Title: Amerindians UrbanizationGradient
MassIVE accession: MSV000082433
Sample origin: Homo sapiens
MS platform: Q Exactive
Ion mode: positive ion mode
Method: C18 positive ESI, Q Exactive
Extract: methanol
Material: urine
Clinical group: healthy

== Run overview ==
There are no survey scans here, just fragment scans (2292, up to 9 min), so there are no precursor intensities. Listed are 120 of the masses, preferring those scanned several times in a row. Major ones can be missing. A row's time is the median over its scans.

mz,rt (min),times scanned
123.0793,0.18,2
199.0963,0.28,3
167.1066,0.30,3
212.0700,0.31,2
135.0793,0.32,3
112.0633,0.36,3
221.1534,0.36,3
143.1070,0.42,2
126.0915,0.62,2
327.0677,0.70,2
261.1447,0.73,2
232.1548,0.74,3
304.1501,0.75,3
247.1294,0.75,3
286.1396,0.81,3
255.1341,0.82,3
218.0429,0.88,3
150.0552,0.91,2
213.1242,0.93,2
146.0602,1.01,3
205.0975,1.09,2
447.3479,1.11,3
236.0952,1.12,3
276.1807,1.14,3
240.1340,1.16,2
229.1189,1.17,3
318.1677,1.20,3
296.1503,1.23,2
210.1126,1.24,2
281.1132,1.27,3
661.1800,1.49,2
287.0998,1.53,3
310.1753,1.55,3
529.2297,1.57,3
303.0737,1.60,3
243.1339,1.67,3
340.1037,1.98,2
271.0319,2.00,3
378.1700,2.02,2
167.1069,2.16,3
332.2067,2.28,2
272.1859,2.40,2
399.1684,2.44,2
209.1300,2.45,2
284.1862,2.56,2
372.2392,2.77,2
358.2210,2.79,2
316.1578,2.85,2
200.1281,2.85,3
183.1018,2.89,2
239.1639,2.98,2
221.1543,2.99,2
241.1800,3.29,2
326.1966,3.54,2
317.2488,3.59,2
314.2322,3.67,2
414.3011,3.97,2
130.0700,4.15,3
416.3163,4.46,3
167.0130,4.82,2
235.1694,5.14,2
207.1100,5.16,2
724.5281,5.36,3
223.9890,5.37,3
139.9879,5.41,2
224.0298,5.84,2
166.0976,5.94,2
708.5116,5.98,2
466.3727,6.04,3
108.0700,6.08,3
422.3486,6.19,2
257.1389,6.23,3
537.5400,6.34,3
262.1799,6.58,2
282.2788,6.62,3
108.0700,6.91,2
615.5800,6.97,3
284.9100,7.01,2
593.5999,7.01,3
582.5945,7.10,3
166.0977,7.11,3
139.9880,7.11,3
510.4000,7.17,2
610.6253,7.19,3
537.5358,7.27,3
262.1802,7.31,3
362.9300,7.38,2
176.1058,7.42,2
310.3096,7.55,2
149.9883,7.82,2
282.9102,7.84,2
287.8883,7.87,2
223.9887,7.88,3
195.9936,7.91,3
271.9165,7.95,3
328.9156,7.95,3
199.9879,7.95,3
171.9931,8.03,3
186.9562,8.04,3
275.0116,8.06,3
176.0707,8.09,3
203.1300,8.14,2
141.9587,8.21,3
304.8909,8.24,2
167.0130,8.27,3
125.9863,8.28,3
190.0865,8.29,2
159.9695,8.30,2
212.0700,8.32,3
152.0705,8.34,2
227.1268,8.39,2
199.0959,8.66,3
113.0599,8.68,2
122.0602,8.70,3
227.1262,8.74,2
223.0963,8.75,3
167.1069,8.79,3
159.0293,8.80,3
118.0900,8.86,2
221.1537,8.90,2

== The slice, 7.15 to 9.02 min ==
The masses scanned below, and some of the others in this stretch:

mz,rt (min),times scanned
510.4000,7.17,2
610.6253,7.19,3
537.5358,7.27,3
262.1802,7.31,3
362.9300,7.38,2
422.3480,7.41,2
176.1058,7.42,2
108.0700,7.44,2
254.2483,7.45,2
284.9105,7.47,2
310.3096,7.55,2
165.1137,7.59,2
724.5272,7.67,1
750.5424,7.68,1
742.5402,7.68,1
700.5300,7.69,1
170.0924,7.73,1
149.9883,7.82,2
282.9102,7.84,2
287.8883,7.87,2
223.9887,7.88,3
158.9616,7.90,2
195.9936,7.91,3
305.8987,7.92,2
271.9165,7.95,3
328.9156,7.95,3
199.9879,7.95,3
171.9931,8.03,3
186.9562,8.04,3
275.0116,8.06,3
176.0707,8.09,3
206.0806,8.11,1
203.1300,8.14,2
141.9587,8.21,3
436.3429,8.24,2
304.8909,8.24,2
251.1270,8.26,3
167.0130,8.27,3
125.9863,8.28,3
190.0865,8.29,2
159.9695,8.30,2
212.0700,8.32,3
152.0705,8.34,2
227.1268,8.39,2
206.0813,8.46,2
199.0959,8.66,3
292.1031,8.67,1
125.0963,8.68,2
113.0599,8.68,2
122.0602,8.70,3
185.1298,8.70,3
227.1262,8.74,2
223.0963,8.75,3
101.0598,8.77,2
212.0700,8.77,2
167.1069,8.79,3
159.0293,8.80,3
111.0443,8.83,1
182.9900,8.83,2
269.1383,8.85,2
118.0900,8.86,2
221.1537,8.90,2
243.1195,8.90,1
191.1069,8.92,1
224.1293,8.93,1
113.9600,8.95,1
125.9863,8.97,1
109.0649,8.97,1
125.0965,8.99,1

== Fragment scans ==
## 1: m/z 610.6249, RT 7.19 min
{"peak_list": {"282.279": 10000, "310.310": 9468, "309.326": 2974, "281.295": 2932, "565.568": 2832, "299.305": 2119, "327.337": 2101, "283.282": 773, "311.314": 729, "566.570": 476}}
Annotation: Composition C38H80N3O2+; not identified further. This ion alone may not settle the call. Confidence 0.91.
Peaks: m/z 281.295 C18H37N2+ | m/z 282.279 C18H36NO+ | m/z 299.305 C18H39N2O+ | m/z 309.326 C20H41N2+ | m/z 310.310 C20H40NO+ | m/z 327.337 C20H43N2O+ | m/z 565.568 C36H73N2O2+ (C2H7N lost)

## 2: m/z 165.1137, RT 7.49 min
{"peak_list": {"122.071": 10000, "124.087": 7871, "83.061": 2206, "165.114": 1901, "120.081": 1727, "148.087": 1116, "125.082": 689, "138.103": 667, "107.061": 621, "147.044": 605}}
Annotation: Composition C8H13N4+; not identified further. Confidence 1.00.
Peaks: m/z 83.061 C4H7N2+ (C4H6N2 lost) | m/z 107.061 C6H7N2+ (C2H6N2 lost) | m/z 122.071 C6H8N3+ (C2H5N lost) | m/z 124.087 C6H10N3+ (C2H3N lost) | m/z 125.082 C5H9N4+ (C3H4 lost) | m/z 138.103 C7H12N3+ (HCN lost) | m/z 148.087 C8H10N3+ (NH3 lost) | m/z 165.114 precursor

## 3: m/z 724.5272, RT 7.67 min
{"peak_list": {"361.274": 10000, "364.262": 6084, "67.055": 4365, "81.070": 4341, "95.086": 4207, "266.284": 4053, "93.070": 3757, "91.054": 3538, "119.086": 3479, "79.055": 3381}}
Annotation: Composition C41H75NO7P+; not identified further. Confidence 1.00. Class: Glycerophospholipids.
Peaks: m/z 67.055 C5H7+ | m/z 79.055 C6H7+ | m/z 81.070 C6H9+ | m/z 91.054 C7H7+ | m/z 93.070 C7H9+ | m/z 95.086 C7H11+ | m/z 119.086 C9H11+ | m/z 266.284 C18H36N+ | m/z 361.274 C23H37O3+ | m/z 364.262 C18H39NO4P+

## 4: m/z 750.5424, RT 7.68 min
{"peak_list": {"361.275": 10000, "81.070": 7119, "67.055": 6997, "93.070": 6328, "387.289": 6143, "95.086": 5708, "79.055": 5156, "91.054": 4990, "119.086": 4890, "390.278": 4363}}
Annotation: Composition C43H77NO7P+; not identified further. Confidence 0.96. Class: Glycerophospholipids.
Peaks: m/z 67.055 C5H7+ | m/z 79.055 C6H7+ | m/z 81.070 C6H9+ | m/z 91.054 C7H7+ | m/z 93.070 C7H9+ | m/z 95.086 C7H11+ | m/z 119.086 C9H11+ | m/z 361.275 C23H37O3+ | m/z 387.289 C25H39O3+

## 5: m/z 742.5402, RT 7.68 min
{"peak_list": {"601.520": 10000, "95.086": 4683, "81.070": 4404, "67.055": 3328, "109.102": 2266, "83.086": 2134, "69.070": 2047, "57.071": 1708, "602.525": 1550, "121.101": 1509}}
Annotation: Ion C41H77NO8P+, likely [M+H]+ of C41H76NO8P; structure open. Confidence 0.95.
Peaks: m/z 57.071 C4H9+ | m/z 67.055 C5H7+ | m/z 69.070 C5H9+ | m/z 81.070 C6H9+ | m/z 83.086 C6H11+ | m/z 95.086 C7H11+ | m/z 109.102 C8H13+ | m/z 121.101 C9H13+ | m/z 601.520 C39H69O4+

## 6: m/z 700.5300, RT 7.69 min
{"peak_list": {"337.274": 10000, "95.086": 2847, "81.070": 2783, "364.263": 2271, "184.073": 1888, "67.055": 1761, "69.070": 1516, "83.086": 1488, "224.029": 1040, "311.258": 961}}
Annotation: Composition C39H75NO7P+; not identified further. Confidence 1.00. Class: Glycerophospholipids.
Peaks: m/z 67.055 C5H7+ | m/z 69.070 C5H9+ | m/z 81.070 C6H9+ | m/z 83.086 C6H11+ | m/z 95.086 C7H11+ | m/z 184.073 C5H15NO4P+ | m/z 311.258 C19H35O3+ | m/z 337.274 C21H37O3+

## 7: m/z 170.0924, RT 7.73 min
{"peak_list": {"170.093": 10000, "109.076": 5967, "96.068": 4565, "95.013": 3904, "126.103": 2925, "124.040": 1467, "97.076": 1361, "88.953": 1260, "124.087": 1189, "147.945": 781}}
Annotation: Ion C7H12N3O2+, likely [M+H]+ of C7H11N3O2; structure open. Confidence 0.94.
Peaks: m/z 95.013 C5H3O2+ (C2H9N3 lost) | m/z 97.076 C5H9N2+ (C2H3NO2 lost) | m/z 109.076 C6H9N2+ (CH3NO2 lost) | m/z 124.040 C6H6NO2+ (CH6N2 lost) | m/z 124.087 C6H10N3+ (CH2O2 lost) | m/z 126.103 C6H12N3+ (CO2 lost) | m/z 170.093 precursor
Chance of each structure for C7H11N3O2 [M+H]+: 3-methylhistidine, Cn1cncc1CC(N)C(=O)O, p=0.30 | 1-Methyl-L-histidine, Cn1cnc(CC(N)C(=O)O)c1, p=0.10 | none of these, p=0.60

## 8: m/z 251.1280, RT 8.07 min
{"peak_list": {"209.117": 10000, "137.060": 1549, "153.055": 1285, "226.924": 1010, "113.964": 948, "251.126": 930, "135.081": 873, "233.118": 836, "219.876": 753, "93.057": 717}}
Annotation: Composition C14H19O4+; not identified further. Confidence 1.00.
Peaks: m/z 135.081 C9H11O+ | m/z 137.060 C8H9O2+ | m/z 153.055 C8H9O3+ (C6H10O lost) | m/z 209.117 C12H17O3+ (C2H2O lost) | m/z 233.118 C14H17O3+ (H2O lost) | m/z 251.126 precursor

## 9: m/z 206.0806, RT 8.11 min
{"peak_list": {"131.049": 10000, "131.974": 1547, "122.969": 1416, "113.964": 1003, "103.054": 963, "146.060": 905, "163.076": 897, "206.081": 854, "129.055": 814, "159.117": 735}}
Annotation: Composition C11H12NO3+; not identified further. Confidence 0.99.
Peaks: m/z 103.054 C8H7+ | m/z 129.055 C6H9O3+ (C5H3N lost) | m/z 131.049 C9H7O+ (C2H5NO2 lost) | m/z 146.060 C9H8NO+ (C2H4O2 lost) | m/z 163.076 C10H11O2+ (HNCO lost) | m/z 206.081 precursor

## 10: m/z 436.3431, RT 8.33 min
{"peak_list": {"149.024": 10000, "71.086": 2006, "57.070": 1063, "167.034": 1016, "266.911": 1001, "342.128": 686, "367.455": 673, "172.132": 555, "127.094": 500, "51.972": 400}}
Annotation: Ion C26H46NO4+, likely [M+NH4]+ of C26H42O4; structure open. Confidence 0.90. Class: Benzene and substituted derivatives.
Peaks: m/z 57.070 C4H9+ | m/z 71.086 C5H11+ | m/z 149.024 C8H5O3+ | m/z 167.034 C8H7O4+
Chance of each structure for C26H42O4 [M+NH4]+: Dinonyl phthalate, CCCCCCCCCOC(=O)c1ccccc1C(=O)OCCCCCCCCC, p=0.11 | Octyl decyl phthalate, CCCCCCCCCCOC(=O)c1ccccc1C(=O)OCCCCCCCC, p=0.05 | 1-O-heptyl 2-O-undecyl benzene-1,2-dicarboxylate, CCCCCCCCCCCOC(=O)c1ccccc1C(=O)OCCCCCCC, p=0.04 | bis(2-ethylheptyl) benzene-1,2-dicarboxylate, CCCCCC(CC)COC(=O)c1ccccc1C(=O)OCC(CC)CCCCC, p=0.03 | none of these, p=0.77

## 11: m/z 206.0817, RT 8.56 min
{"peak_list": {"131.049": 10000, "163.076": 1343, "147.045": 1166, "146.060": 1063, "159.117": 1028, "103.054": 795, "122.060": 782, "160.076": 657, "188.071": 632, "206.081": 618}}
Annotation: Ion C11H12NO3+, likely [M+H]+ of C11H11NO3; structure open. Confidence 0.81.
Peaks: m/z 103.054 C8H7+ | m/z 122.060 C7H8NO+ (C4H4O2 lost) | m/z 131.049 C9H7O+ (C2H5NO2 lost) | m/z 146.060 C9H8NO+ (C2H4O2 lost) | m/z 147.045 C9H7O2+ (C2H5NO lost) | m/z 160.076 C10H10NO+ (CH2O2 lost) | m/z 163.076 C10H11O2+ (HNCO lost) | m/z 188.071 C11H10NO2+ (H2O lost) | m/z 206.081 precursor

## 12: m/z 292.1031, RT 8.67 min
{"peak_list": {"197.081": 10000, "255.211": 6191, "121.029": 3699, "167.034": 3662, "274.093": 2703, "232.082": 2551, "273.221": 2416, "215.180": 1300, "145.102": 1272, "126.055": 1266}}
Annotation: Composition C11H18NO8+; not identified further. Confidence 0.99.
Peaks: m/z 121.029 C7H5O2+ | m/z 126.055 C6H8NO2+ | m/z 167.034 C8H7O4+ | m/z 197.081 C10H13O4+ (CH5NO4 lost) | m/z 232.082 C9H14NO6+ (C2H4O2 lost) | m/z 274.093 C11H16NO7+ (H2O lost)
Chance of each structure: N-acetylneuraminate, CC(=O)NC1C(O)CC(O)(C(=O)O)OC1C(O)C(O)CO as [M+H-H2O]+, p=0.28 | 5-N-Acetyl-2-deoxy-2,3-didehydro-neuraminic acid, CC(=O)NC1C(O)C=C(C(=O)O)OC1C(O)C(O)CO as [M+H]+, p=0.17 | CC(=O)NC1C2CC(O)(OC1C(O)C(O)CO)C(=O)O2 as [M+H]+, p=0.08 | N-acetyl-2,7-anhydro-alpha-neuraminic acid, CC(=O)NC1C(O)CC2(C(=O)O)OC(C(O)CO)C1O2 as [M+H]+, p=0.07 | CC(=O)NC1C2CC(O)(C(=O)O)OC1C(O)C(CO)O2 as [M+H]+, p=0.07 | none of these, p=0.33

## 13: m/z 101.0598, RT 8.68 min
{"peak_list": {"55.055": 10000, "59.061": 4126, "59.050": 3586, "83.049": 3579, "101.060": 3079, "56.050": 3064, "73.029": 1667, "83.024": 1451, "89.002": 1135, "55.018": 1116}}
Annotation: Ion C5H9O2+, likely [M+H]+ of C5H8O2; structure open. Confidence 0.94.
Peaks: m/z 55.018 C3H3O+ (C2H6O lost) | m/z 55.055 C4H7+ (CH2O2 lost) | m/z 59.050 C3H7O+ (C2H2O lost) | m/z 73.029 C3H5O2+ (C2H4 lost) | m/z 83.049 C5H7O+ (H2O lost) | m/z 101.060 precursor
Chance of each structure for C5H8O2 [M+H]+: 5-valerolactone, O=C1CCCCO1, p=0.25 | pent-2-enoic acid, CCC=CC(=O)O, p=0.11 | 4-ethyloxetan-2-one, CCC1CC(=O)O1, p=0.03 | Cyclobutanecarboxylic acid, O=C(O)C1CCC1, p=0.03 | none of these, p=0.58

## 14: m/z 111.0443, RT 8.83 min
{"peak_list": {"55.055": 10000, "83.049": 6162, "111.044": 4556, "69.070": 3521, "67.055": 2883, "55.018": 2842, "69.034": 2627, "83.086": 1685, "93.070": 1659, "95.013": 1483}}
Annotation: Composition C6H7O2+; not identified further. Confidence 1.00.
Peaks: m/z 55.018 C3H3O+ (C3H4O lost) | m/z 55.055 C4H7+ (C2O2 lost) | m/z 67.055 C5H7+ (CO2 lost) | m/z 69.034 C4H5O+ (C2H2O lost) | m/z 83.049 C5H7O+ (CO lost) | m/z 95.013 C5H3O2+ (CH4 lost) | m/z 111.044 precursor

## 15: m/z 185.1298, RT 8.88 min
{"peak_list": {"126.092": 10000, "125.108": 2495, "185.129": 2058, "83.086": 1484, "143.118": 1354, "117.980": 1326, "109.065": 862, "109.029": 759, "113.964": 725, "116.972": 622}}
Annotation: Ion C9H17N2O2+, likely [M+H]+ of C9H16N2O2; structure open. Confidence 0.81.
Peaks: m/z 83.086 C6H11+ | m/z 109.065 C7H9O+ (C2H8N2O lost) | m/z 125.108 C7H13N2+ (C2H4O2 lost) | m/z 126.092 C7H12NO+ (C2H5NO lost) | m/z 143.118 C7H15N2O+ (C2H2O lost) | m/z 185.129 precursor
Chance of each structure for C9H16N2O2 [M+H]+: N-[3-(2-oxopyrrolidin-1-yl)propyl]acetamide, CC(=O)NCCCN1CCCC1=O, p=0.24 | none of these, p=0.76

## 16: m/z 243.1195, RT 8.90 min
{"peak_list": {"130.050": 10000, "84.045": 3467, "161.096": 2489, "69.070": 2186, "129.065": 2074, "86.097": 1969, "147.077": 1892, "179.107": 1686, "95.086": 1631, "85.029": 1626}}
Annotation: Small ions: 69.070 C5H9+.

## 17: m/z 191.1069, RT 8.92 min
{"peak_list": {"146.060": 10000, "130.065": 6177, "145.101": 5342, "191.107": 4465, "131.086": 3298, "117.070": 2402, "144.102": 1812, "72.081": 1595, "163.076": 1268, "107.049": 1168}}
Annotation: Composition C12H15O2+; not identified further. May be an in-source fragment.

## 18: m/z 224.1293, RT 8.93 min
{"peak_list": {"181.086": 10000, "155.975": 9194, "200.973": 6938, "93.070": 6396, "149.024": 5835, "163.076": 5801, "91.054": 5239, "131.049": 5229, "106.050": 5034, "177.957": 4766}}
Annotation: Ion formula probably C12H18NO3+. Confidence 0.69.
Peaks: m/z 91.054 C7H7+ | m/z 93.070 C7H9+ | m/z 131.049 C9H7O+ | m/z 163.076 C10H11O2+ (C2H7NO lost) | m/z 181.086 C10H13O3+ (C2H5N lost)

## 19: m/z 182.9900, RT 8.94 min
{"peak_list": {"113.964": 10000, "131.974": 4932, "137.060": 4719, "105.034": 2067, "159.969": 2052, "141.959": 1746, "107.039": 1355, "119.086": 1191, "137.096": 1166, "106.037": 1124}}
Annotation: Likely inorganic or metal-containing ion. A better scan would help confirm this. Confidence 0.78.

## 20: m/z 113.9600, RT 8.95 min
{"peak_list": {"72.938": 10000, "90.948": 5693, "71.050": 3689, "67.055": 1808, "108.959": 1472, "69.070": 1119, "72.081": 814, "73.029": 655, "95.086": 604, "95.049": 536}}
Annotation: Likely inorganic or metal-containing ion. A better scan would help confirm this. Confidence 0.78.

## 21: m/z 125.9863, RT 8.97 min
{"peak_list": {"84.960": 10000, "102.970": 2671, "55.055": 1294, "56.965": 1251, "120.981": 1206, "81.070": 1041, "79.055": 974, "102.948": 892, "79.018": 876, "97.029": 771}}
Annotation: Likely inorganic or metal-containing ion. A better scan would help confirm this. Confidence 0.78.

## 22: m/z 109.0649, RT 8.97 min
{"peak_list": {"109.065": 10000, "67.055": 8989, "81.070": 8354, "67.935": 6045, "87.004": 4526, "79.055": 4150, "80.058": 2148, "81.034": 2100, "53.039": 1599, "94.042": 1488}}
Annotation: Ion C7H9O+, likely [M+H]+ of C7H8O; structure open. Confidence 0.89.
Peaks: m/z 53.039 C4H5+ (C3H4O lost) | m/z 67.055 C5H7+ (C2H2O lost) | m/z 79.055 C6H7+ (CH2O lost) | m/z 81.034 C5H5O+ (C2H4 lost) | m/z 81.070 C6H9+ (CO lost) | m/z 94.042 C6H6O+• | m/z 109.065 precursor

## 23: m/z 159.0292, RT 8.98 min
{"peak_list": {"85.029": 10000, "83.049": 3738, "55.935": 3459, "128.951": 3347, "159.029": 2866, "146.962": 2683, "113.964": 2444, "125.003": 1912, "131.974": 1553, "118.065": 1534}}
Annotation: Ion formula probably C6H7O5+. This spectrum alone may not be enough to confirm it. Much of the strong signal is not assigned to this ion.

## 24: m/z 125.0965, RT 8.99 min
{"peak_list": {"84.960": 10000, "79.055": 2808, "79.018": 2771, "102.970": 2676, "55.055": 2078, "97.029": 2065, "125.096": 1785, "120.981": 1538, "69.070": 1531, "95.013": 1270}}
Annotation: Ion C8H13O+, likely [M+H]+ of C8H12O; structure open. Much of the strong signal is not assigned to this ion.

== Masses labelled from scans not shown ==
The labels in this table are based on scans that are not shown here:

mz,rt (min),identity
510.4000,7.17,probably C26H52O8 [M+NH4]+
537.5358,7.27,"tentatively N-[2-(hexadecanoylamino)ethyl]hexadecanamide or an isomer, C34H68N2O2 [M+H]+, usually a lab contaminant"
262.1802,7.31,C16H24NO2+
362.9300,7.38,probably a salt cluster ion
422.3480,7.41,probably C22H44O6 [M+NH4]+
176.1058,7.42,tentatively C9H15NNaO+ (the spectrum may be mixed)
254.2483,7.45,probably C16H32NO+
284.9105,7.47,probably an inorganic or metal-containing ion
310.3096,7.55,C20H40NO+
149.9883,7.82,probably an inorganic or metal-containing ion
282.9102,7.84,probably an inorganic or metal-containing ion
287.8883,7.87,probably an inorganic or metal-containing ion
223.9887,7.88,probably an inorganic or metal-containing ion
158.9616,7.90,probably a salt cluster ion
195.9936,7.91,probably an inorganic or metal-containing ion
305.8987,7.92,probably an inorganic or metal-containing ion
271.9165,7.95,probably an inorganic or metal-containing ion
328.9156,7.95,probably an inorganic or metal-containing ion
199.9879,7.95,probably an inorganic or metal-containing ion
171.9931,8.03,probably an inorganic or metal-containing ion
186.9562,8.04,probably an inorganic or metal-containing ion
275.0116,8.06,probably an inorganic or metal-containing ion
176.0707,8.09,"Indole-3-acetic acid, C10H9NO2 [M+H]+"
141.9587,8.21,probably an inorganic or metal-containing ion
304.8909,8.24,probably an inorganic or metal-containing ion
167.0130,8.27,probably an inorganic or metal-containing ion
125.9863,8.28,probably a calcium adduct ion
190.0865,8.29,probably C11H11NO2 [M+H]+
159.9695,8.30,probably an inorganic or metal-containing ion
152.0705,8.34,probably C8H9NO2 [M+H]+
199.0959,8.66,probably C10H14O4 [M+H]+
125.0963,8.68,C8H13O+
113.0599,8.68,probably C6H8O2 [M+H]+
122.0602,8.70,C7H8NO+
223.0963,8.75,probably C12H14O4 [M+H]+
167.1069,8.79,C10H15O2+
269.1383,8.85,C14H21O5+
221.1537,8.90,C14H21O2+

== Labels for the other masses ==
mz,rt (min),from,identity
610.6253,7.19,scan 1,probably C38H80N3O2+
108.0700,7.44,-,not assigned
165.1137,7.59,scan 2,C8H13N4+
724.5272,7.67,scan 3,C41H75NO7P+
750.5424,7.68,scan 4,C43H77NO7P+
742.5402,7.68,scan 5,probably C41H76NO8P [M+H]+
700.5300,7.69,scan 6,C39H75NO7P+
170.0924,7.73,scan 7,probably C7H11N3O2 [M+H]+
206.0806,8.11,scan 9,C11H12NO3+
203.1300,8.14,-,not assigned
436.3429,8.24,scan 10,probably C26H42O4 [M+NH4]+
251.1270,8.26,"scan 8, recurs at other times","C14H19O4+ (perhaps background, or a peak's tail)"
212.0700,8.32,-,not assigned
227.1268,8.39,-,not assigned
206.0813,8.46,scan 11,probably C11H11NO3 [M+H]+
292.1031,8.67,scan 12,C11H18NO8+
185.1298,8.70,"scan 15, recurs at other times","probably C9H16N2O2 [M+H]+ (perhaps background, or a peak's tail)"
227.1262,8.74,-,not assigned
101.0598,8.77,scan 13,probably C5H8O2 [M+H]+
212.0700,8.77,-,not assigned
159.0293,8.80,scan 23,tentatively C6H7O5+ (the spectrum may be mixed)
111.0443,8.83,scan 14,C6H7O2+
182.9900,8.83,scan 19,probably an inorganic or metal-containing ion
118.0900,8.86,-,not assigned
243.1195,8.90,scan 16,not assigned
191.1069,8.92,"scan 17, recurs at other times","probably C12H15O2+ (perhaps background, or a peak's tail)"
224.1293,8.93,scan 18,tentatively C12H18NO3+
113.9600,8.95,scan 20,probably an inorganic or metal-containing ion
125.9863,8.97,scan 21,probably an inorganic or metal-containing ion
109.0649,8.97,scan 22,probably C7H8O [M+H]+
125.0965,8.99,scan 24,probably C8H12O [M+H]+ (the spectrum may be mixed)